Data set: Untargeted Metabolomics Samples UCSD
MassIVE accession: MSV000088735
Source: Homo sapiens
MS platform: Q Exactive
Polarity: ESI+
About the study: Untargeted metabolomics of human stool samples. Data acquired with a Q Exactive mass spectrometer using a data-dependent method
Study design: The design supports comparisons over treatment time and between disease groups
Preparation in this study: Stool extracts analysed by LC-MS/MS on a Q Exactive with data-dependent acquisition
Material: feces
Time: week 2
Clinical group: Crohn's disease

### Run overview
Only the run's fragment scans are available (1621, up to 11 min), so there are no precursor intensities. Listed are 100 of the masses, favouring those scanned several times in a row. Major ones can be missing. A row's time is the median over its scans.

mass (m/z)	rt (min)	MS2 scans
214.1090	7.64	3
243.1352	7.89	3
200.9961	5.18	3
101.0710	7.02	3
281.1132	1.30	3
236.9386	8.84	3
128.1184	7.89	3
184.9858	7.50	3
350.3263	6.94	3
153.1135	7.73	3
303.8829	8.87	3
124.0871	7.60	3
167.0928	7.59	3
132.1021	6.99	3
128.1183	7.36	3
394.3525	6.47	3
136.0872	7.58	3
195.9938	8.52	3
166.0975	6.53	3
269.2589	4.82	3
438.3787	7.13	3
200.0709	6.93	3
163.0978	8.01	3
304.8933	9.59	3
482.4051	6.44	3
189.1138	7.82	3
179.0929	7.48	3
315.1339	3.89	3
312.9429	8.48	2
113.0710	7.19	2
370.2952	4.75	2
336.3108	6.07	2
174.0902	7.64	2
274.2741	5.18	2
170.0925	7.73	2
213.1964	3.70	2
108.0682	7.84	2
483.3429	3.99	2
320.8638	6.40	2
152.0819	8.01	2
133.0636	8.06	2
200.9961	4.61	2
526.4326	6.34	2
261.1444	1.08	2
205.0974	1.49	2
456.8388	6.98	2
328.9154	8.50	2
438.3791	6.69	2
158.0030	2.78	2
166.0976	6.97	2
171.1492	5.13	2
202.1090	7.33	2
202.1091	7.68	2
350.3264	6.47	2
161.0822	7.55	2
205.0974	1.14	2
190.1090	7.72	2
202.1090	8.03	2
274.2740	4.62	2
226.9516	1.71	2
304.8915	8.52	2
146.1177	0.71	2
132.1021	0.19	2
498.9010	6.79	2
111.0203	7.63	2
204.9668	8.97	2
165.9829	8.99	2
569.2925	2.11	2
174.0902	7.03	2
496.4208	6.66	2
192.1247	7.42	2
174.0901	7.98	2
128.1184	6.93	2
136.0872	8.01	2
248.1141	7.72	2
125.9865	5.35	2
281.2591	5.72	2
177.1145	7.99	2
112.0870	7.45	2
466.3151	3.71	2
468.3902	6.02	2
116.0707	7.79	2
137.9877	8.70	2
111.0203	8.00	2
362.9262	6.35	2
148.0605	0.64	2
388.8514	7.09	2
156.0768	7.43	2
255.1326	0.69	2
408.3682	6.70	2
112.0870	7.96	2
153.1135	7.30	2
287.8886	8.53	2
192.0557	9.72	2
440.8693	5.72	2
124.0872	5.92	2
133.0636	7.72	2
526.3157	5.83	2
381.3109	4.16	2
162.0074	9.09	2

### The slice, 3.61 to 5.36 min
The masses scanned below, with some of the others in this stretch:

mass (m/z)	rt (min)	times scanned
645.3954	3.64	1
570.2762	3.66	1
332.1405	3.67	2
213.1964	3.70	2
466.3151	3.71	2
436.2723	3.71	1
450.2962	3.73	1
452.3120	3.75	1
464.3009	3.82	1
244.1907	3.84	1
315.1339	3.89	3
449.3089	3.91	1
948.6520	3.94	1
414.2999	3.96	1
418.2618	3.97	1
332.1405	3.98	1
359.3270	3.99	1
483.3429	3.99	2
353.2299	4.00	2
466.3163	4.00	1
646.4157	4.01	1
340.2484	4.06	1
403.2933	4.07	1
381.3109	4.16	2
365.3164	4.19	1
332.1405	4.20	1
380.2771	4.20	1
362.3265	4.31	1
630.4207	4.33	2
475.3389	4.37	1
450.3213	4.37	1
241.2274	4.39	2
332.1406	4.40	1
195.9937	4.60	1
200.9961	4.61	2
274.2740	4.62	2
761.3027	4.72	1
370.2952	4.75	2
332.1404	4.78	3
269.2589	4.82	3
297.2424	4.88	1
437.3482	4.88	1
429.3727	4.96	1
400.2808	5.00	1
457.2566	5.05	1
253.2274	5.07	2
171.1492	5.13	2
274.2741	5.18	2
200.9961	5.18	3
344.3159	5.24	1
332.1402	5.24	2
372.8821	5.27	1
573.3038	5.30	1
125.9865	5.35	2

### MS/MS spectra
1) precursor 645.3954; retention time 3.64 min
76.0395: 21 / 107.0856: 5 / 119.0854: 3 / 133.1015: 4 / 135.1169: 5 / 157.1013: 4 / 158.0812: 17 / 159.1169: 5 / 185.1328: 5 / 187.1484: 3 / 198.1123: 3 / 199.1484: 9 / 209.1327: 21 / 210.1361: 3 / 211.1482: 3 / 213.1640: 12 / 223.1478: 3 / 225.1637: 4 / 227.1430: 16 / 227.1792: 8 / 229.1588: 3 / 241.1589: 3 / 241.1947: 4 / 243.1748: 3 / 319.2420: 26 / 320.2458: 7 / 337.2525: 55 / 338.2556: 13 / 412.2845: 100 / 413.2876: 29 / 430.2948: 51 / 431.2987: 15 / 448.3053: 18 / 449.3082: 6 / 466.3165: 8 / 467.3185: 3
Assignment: C32H57N2O11+; most likely C32H53NO11 as [M+NH4]+. No structure assigned.

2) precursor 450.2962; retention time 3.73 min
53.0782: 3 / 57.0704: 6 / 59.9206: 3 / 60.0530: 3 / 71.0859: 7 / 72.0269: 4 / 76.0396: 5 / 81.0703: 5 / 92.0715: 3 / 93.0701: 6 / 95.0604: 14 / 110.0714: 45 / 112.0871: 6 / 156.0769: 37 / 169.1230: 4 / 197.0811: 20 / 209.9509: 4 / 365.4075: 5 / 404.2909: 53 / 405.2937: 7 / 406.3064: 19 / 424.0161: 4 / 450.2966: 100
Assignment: C24H40N3O5+; most likely C24H39N3O5 as [M+H]+. No structure assigned. Estimated probability 0.75.
Peak assignments:
  450.2966 C24H40N3O5+ (precursor)
  406.3064 C23H40N3O3+ (CO2 lost)
  404.2909 C23H38N3O3+ (CH2O2 lost)
  197.0811 C10H13O4+
  169.1230 C10H17O2+
  156.0769 C6H10N3O2+
  112.0871 C5H10N3+
  110.0714 C5H8N3+
  95.0604 C5H7N2+
  93.0701 C7H9+
  92.0715 C3H10NO2+
  81.0703 C6H9+
  76.0396 C2H6NO2+
  71.0859 C5H11+
  57.0704 C4H9+

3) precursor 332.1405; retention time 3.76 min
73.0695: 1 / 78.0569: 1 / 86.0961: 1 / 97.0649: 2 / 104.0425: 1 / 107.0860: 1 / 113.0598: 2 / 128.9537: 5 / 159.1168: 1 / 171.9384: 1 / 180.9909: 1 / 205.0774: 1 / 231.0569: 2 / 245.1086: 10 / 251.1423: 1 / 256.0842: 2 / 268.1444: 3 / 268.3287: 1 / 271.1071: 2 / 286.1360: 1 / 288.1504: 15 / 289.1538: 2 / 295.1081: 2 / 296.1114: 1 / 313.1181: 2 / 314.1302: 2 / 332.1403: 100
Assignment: C17H19FN3O3+; most likely C17H18FN3O3 as [M+H]+. No structure assigned. Estimated probability 1.00.
Peak assignments:
  332.1403 C17H19FN3O3+ (precursor)
  314.1302 C17H17FN3O2+ (H2O lost)
  288.1504 C16H19FN3O+ (CO2 lost)
  286.1360 C16H17FN3O+ (CH2O2 lost)
  271.1071 C15H15N2O3+ (C2H4FN lost)
  268.1444 C16H18N3O+ (CHFO2 lost)
  256.0842 C14H12N2O3+•
  245.1086 C14H14FN2O+ (C3H5NO2 lost)
  231.0569 C12H8FN2O2+ (C5H11NO lost)
  205.0774 C11H10FN2O+ (C6H9NO2 lost)
  159.1168 C12H15+ (C5H4FN3O3 lost)
  113.0598 C6H9O2+
  97.0649 C6H9O+
  86.0961 C5H12N+

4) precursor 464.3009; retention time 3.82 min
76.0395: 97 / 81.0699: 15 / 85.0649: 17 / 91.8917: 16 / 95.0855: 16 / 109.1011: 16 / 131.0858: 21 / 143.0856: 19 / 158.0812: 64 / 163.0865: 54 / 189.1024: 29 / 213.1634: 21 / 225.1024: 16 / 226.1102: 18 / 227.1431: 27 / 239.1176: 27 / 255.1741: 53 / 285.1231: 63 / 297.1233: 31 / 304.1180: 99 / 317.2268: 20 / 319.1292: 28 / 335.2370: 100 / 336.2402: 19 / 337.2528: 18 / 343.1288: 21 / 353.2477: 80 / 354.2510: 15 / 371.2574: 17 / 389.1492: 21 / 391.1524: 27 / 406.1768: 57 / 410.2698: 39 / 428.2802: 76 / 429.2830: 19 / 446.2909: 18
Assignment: C26H42NO6+; most likely C26H41NO6 as [M+H]+. No structure assigned. Estimated probability 0.73.
Peak assignments:
  446.2909 C26H40NO5+ (H2O lost)
  428.2802 C26H38NO4+ (2 H2O lost)
  410.2698 C26H36NO3+ (3 H2O lost)
  371.2574 C24H35O3+ (C2H7NO3 lost)
  353.2477 C24H33O2+
  337.2528 C24H33O+
  335.2370 C24H31O+
  317.2268 C24H29+
  255.1741 C18H23O+
  227.1431 C16H19O+
  213.1634 C16H21+
  158.0812 C7H12NO3+
  143.0856 C11H11+
  131.0858 C10H11+
  109.1011 C8H13+
  95.0855 C7H11+
  85.0649 C5H9O+
  81.0699 C6H9+
  76.0395 C2H6NO2+
Possible structures for C26H41NO6 [M+H]+ (probability):
  7-oxo-glycodeoxycholate, CC(CCC(=O)NCC(=O)O)C1CCC2C3C(=O)CC4CC(O)CCC4(C)C3CC(O)C12C: 0.22
  none of these: 0.78

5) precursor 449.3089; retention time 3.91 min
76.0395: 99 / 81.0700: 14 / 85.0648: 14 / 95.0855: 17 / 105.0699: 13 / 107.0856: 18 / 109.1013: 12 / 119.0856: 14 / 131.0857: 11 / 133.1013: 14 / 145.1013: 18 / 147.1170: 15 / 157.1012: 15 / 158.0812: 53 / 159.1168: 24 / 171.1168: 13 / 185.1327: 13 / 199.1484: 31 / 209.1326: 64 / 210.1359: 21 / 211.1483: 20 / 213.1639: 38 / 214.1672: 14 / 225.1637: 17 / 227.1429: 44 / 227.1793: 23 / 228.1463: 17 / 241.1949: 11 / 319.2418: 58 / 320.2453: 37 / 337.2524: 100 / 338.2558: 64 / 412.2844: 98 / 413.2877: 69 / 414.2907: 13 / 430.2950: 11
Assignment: [M+H-H2O]+ of C26H43NO6; probably glycocholic acid, CC(CCC(=O)NCC(=O)O)C1CCC2C3C(O)CC4CC(O)CCC4(C)C3CC(O)C12C or a near isomer. What was isolated is the M+1 isotope of that ion. Estimated probability 0.85.

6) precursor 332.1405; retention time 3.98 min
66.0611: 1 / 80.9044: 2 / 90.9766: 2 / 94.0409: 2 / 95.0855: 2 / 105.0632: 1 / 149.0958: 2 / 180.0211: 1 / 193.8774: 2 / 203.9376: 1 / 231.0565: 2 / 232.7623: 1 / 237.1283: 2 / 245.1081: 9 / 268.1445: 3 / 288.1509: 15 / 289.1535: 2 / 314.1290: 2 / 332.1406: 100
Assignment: C17H19FN3O3+; most likely C17H18FN3O3 as [M+H]+. No structure assigned. Estimated probability 0.99. Class: Quinolines and derivatives.
Peak assignments:
  332.1406 C17H19FN3O3+ (precursor)
  288.1509 C16H19FN3O+ (CO2 lost)
  268.1445 C16H18N3O+ (CHFO2 lost)
  237.1283 C14H18FO2+ (C3HN3O lost)
  231.0565 C12H8FN2O2+ (C5H11NO lost)
  180.0211 C7H3FN3O2+ (C10H16O lost)
  149.0958 C10H13O+ (C7H6FN3O2 lost)
  95.0855 C7H11+

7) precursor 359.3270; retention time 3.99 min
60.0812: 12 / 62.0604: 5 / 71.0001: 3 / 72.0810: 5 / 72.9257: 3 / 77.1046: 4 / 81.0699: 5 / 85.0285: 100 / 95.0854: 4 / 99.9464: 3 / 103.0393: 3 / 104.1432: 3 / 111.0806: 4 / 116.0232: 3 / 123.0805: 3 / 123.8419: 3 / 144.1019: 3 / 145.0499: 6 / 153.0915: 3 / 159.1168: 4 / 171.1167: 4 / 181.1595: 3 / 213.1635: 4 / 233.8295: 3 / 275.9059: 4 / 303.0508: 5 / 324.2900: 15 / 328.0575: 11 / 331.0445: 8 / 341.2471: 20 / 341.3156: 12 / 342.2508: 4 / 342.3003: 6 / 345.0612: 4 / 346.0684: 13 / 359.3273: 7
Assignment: Best ion formula, uncertain: C20H43N2O3+. Estimated probability 0.55.
Peak assignments:
  359.3273 C20H43N2O3+ (precursor)
  342.3003 C20H40NO3+ (NH3 lost)
  341.3156 C20H41N2O2+ (H2O lost)
  324.2900 C20H38NO2+ (H2O + NH3 lost)
  111.0806 C7H11O+
  85.0285 C4H5O2+
  81.0699 C6H9+
  72.0810 C4H10N+
  62.0604 C2H8NO+
  60.0812 C3H10N+

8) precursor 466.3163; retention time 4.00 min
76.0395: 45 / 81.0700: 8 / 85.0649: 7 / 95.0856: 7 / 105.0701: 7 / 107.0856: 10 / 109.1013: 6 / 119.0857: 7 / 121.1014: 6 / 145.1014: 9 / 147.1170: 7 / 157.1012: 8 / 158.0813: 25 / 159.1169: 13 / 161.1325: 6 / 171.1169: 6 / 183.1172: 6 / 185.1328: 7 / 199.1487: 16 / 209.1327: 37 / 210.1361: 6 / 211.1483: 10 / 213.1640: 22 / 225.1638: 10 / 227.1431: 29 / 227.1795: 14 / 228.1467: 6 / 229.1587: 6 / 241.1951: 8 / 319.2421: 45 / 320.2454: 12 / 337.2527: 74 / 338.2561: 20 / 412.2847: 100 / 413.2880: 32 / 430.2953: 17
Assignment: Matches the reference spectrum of glycocholic acid. Formula C26H43NO6, ion [M+H]+, structure CC(CCC(=O)NCC(=O)O)C1CCC2C3C(O)CC4CC(O)CCC4(C)C3CC(O)C12C.
Peak assignments:
  430.2953 C26H40NO4+ (2 H2O lost)
  412.2847 C26H38NO3+ (3 H2O lost)
  337.2527 C24H33O+
  319.2421 C24H31+
  241.1951 C18H25+
  227.1795 C17H23+
  227.1431 C16H19O+
  225.1638 C17H21+
  213.1640 C16H21+
  211.1483 C16H19+
  209.1327 C16H17+
  199.1487 C15H19+
  185.1328 C14H17+
  183.1172 C14H15+
  171.1169 C13H15+
  161.1325 C12H17+
  159.1169 C12H15+
  158.0813 C7H12NO3+ from *C(C)CCC(=O)NCC(=O)O
  157.1012 C12H13+
  147.1170 C11H15+
  145.1014 C11H13+
  121.1014 C9H13+
  119.0857 C9H11+
  109.1013 C8H13+
  107.0856 C8H11+
  105.0701 C8H9+
  95.0856 C7H11+
  85.0649 C5H9O+
  81.0700 C6H9+
  76.0395 C2H6NO2+

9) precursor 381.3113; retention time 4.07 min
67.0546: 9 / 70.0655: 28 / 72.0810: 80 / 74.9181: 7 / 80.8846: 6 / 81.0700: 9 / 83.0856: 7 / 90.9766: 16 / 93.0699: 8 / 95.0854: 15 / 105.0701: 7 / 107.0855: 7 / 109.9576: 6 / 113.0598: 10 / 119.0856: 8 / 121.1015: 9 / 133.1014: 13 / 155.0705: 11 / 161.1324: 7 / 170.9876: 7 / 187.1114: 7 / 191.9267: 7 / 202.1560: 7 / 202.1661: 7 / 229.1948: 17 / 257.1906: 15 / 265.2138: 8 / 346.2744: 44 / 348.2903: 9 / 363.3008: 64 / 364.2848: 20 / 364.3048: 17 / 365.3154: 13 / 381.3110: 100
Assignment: Composition C22H41N2O3+; not identified further. Estimated probability 0.92.
Peak assignments:
  381.3110 C22H41N2O3+ (precursor)
  364.2848 C22H38NO3+ (NH3 lost)
  363.3008 C22H39N2O2+ (H2O lost)
  346.2744 C22H36NO2+ (H2O + NH3 lost)
  187.1114 C13H15O+
  161.1324 C12H17+
  155.0705 C8H11O3+
  133.1014 C10H13+
  121.1015 C9H13+
  119.0856 C9H11+
  113.0598 C6H9O2+
  107.0855 C8H11+
  105.0701 C8H9+
  95.0854 C7H11+
  93.0699 C7H9+
  83.0856 C6H11+
  81.0700 C6H9+
  72.0810 C4H10N+
  70.0655 C4H8N+
  67.0546 C5H7+

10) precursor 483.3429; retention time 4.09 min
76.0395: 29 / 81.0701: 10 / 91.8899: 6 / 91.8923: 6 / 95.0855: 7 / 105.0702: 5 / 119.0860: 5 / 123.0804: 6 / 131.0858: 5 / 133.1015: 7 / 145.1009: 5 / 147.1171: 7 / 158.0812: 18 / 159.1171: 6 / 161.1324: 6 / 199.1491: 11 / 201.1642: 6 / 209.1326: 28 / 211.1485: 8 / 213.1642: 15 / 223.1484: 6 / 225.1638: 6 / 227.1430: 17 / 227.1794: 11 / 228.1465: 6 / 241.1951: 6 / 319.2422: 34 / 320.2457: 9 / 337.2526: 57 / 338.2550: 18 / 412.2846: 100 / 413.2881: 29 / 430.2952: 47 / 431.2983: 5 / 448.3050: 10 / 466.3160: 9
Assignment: Appears at about the same time as scan 8, and the two masses fit one molecule, C26H43NO6, as [M+H]+ there and [M+NH4]+ here. Tentative: glycocholic acid (C26H43NO6, [M+NH4]+), CC(CCC(=O)NCC(=O)O)C1CCC2C3C(O)CC4CC(O)CCC4(C)C3CC(O)C12C, or a close isomer.
Peak assignments:
  430.2952 C26H40NO4+ (2 H2O + NH3 lost)
  412.2846 C26H38NO3+
  337.2526 C24H33O+
  319.2422 C24H31+
  241.1951 C18H25+
  227.1794 C17H23+
  227.1430 C16H19O+
  225.1638 C17H21+
  223.1484 C17H19+
  213.1642 C16H21+
  211.1485 C16H19+
  209.1326 C16H17+
  201.1642 C15H21+
  199.1491 C15H19+
  161.1324 C12H17+
  159.1171 C12H15+
  158.0812 C7H12NO3+
  147.1171 C11H15+
  145.1009 C11H13+
  133.1015 C10H13+
  95.0855 C7H11+
  81.0701 C6H9+
  76.0395 C2H6NO2+

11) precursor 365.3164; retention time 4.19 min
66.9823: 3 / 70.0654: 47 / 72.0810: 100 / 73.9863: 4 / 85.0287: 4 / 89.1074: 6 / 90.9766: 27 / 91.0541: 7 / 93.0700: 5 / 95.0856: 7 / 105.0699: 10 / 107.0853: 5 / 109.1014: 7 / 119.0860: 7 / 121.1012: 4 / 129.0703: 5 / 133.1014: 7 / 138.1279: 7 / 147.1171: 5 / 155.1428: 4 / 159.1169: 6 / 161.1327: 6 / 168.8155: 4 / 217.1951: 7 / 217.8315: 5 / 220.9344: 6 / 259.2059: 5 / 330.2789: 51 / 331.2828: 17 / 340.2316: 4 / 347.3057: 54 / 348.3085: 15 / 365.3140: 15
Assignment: Best ion formula, uncertain: C22H41N2O2+. Estimated probability 0.83.
Peak assignments:
  365.3140 C22H41N2O2+ (precursor)
  347.3057 C22H39N2O+ (H2O lost)
  330.2789 C22H36NO+ (H2O + NH3 lost)
  217.1951 C16H25+ (C6H16N2O2 lost)
  161.1327 C12H17+
  159.1169 C12H15+
  147.1171 C11H15+
  138.1279 C9H16N+
  133.1014 C10H13+
  129.0703 C10H9+
  119.0860 C9H11+
  109.1014 C8H13+
  107.0853 C8H11+
  105.0699 C8H9+
  95.0856 C7H11+
  93.0700 C7H9+
  91.0541 C7H7+
  89.1074 C4H13N2+
  72.0810 C4H10N+
  70.0654 C4H8N+

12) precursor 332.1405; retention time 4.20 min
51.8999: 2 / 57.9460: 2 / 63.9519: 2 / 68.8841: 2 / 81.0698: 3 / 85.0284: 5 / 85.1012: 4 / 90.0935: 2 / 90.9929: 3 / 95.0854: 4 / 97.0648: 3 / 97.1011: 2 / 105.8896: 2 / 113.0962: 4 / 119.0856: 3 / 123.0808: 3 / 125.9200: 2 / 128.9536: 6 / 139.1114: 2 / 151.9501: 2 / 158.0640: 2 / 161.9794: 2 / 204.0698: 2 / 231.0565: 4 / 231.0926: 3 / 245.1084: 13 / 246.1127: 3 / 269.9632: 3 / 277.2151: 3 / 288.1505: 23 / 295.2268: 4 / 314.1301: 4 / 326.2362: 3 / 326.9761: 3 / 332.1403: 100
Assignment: C17H19FN3O3+; most likely C17H18FN3O3 as [M+H]+. No structure assigned. Estimated probability 1.00.
Peak assignments:
  332.1403 C17H19FN3O3+ (precursor)
  314.1301 C17H17FN3O2+ (H2O lost)
  288.1505 C16H19FN3O+ (CO2 lost)
  231.0565 C12H8FN2O2+ (C5H11NO lost)
  139.1114 C9H15O+ (C8H4FN3O2 lost)
  119.0856 C9H11+
  113.0962 C7H13O+
  97.1011 C7H13+
  97.0648 C6H9O+
  95.0854 C7H11+
  85.1012 C6H13+
  85.0284 C4H5O2+
  81.0698 C6H9+

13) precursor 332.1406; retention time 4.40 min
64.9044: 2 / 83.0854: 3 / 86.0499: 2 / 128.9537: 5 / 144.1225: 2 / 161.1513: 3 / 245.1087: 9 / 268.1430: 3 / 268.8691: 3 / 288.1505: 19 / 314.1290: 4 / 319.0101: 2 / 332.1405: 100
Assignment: C17H19FN3O3+; most likely C17H18FN3O3 as [M+H]+. No structure assigned. Estimated probability 1.00.
Peak assignments:
  332.1405 C17H19FN3O3+ (precursor)
  288.1505 C16H19FN3O+ (CO2 lost)
  245.1087 C14H14FN2O+ (C3H5NO2 lost)
  83.0854 C6H11+

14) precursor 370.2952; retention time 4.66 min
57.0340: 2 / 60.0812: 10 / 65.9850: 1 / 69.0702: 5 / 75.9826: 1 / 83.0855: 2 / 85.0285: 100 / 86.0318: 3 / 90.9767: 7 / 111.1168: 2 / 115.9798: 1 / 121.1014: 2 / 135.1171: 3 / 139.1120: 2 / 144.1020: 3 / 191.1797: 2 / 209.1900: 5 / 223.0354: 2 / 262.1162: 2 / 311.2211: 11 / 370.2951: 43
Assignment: Fragments are those of a acylcarnitine. Mass fits CAR 14:1, C21H39NO4, as [M+H]+.
Peak assignments:
  370.2951 C21H40NO4+ (precursor)
  311.2211 C18H31O4+ (C3H9N lost)
  209.1900 C14H25O+ (C7H15NO3 lost)
  85.0285 C4H5O2+
  69.0702 C5H9+
  60.0812 C3H10N+

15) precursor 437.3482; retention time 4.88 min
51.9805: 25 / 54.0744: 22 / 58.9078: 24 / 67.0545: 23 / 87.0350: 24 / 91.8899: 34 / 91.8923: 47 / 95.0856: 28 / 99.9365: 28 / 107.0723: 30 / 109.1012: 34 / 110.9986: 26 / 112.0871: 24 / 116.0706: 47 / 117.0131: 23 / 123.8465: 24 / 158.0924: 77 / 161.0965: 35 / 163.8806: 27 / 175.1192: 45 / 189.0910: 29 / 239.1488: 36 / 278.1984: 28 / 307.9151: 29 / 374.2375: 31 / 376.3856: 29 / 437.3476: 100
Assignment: Composition C24H45N4O3+; not identified further. This scan alone may not settle the call.

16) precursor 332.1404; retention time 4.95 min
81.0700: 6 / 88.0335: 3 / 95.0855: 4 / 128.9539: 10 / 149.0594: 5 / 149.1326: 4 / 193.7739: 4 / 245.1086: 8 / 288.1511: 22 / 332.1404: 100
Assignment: C17H19FN3O3+; most likely C17H18FN3O3 as [M+H]+. No structure assigned. Estimated probability 0.94.
Peak assignments:
  332.1404 C17H19FN3O3+ (precursor)
  288.1511 C16H19FN3O+ (CO2 lost)
  245.1086 C14H14FN2O+ (C3H5NO2 lost)
  149.1326 C11H17+ (C6H2FN3O3 lost)
  149.0594 C9H9O2+ (C8H10FN3O lost)
  95.0855 C7H11+
  81.0700 C6H9+

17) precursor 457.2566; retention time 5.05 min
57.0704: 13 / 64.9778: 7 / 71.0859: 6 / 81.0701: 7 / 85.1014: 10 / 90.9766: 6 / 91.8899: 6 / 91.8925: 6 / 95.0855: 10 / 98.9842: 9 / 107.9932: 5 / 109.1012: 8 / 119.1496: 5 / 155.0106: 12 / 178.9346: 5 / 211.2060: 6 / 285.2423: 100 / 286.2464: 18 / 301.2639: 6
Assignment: Tentatively the lipid LPG 14:0 (C20H41O9P, [M+H]+). Estimated probability 0.64.
Peak assignments:
  285.2423 C17H33O3+ (C3H9O6P lost)
  211.2060 C14H27O+
  155.0106 C3H8O5P+
  109.1012 C8H13+
  98.9842 H4O4P+
  95.0855 C7H11+
  85.1014 C6H13+
  81.0701 C6H9+
  71.0859 C5H11+
  57.0704 C4H9+

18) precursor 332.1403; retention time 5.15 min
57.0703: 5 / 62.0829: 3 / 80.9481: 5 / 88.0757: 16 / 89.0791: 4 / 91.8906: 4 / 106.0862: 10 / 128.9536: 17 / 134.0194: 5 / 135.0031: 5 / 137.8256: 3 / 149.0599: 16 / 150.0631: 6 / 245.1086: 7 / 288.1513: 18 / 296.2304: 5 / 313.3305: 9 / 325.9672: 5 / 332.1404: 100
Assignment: C17H19FN3O3+; most likely C17H18FN3O3 as [M+H]+. No structure assigned. Estimated probability 0.99.
Peak assignments:
  332.1404 C17H19FN3O3+ (precursor)
  288.1513 C16H19FN3O+ (CO2 lost)
  245.1086 C14H14FN2O+ (C3H5NO2 lost)
  149.0599 C9H9O2+ (C8H10FN3O lost)
  106.0862 C4H12NO2+
  88.0757 C4H10NO+
  57.0703 C4H9+

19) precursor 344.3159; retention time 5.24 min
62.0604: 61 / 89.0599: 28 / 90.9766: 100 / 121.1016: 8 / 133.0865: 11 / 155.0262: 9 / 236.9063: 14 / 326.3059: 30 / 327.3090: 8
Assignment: Composition C20H42NO3+; not identified further. Estimated probability 1.00.
Peak assignments:
  326.3059 C20H40NO2+ (H2O lost)
  121.1016 C9H13+
  62.0604 C2H8NO+

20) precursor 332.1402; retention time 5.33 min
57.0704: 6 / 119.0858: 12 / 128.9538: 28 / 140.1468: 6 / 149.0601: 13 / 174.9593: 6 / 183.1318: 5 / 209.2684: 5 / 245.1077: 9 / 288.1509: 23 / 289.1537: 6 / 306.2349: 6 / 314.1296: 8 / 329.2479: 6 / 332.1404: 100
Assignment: C17H19FN3O3+; most likely C17H18FN3O3 as [M+H]+. No structure assigned. Estimated probability 1.00.
Peak assignments:
  332.1404 C17H19FN3O3+ (precursor)
  314.1296 C17H17FN3O2+ (H2O lost)
  288.1509 C16H19FN3O+ (CO2 lost)
  119.0858 C9H11+
  57.0704 C4H9+

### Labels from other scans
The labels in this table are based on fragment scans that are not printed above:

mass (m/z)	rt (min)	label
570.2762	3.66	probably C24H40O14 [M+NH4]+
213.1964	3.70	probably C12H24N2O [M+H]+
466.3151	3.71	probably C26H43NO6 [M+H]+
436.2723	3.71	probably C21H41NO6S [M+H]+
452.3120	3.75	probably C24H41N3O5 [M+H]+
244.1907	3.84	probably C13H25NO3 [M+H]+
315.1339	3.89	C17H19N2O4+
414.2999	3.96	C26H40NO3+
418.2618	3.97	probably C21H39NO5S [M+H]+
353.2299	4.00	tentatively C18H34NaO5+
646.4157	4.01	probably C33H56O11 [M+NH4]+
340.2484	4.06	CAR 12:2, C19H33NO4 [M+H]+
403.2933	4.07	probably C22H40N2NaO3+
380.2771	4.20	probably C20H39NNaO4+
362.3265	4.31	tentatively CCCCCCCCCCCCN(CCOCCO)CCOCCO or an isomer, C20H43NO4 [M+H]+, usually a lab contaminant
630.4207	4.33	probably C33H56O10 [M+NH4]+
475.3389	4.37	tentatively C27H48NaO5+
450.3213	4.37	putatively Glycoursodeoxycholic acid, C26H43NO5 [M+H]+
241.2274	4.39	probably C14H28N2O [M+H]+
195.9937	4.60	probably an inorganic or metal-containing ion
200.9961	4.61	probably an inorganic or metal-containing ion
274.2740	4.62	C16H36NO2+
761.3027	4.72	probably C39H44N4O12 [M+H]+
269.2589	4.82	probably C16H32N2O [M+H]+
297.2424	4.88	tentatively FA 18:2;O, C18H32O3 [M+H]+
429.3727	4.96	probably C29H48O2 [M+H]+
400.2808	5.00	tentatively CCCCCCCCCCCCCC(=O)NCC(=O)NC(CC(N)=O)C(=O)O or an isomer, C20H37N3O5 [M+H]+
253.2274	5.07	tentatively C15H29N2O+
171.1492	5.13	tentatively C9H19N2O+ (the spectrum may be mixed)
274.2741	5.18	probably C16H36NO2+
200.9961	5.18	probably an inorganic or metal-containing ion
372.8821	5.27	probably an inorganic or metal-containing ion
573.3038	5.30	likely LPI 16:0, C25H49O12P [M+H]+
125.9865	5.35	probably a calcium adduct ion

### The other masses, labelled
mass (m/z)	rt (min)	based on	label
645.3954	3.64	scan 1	probably C32H53NO11 [M+NH4]+
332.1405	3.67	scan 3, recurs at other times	probably C17H18FN3O3 [M+H]+ (perhaps background, or a peak's tail)
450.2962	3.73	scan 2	probably C24H39N3O5 [M+H]+
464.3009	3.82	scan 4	probably C26H41NO6 [M+H]+
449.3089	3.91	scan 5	perhaps an isotope peak of C26H42NO5+
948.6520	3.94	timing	probably [2M+NH4]+ of the molecule that gives 466.3163 (putatively glycocholic acid)
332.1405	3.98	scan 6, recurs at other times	probably C17H18FN3O3 [M+H]+ (perhaps background, or a peak's tail)
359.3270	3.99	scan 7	tentatively C20H43N2O3+
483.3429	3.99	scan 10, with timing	probably [M+NH4]+ of the molecule that gives 466.3163 (putatively glycocholic acid)
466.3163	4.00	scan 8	putatively glycocholic acid, C26H43NO6 [M+H]+
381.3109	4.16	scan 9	C22H41N2O3+
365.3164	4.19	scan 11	tentatively C22H41N2O2+
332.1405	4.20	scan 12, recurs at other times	probably C17H18FN3O3 [M+H]+ (perhaps background, or a peak's tail)
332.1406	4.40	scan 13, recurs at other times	probably C17H18FN3O3 [M+H]+ (perhaps background, or a peak's tail)
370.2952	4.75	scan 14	CAR 14:1, C21H39NO4 [M+H]+
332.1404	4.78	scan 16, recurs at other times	probably C17H18FN3O3 [M+H]+ (perhaps background, or a peak's tail)
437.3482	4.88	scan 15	probably C24H45N4O3+
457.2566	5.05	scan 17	tentatively LPG 14:0, C20H41O9P [M+H]+
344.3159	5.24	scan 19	C20H42NO3+
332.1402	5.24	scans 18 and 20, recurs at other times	probably C17H18FN3O3 [M+H]+ (perhaps background, or a peak's tail)

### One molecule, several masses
- At 4.00 min, 3 masses probably come from one molecule, putatively glycocholic acid (C26H43NO6): 466.3163 [M+H]+, 483.3429 [M+NH4]+ and 948.6520 [2M+NH4]+.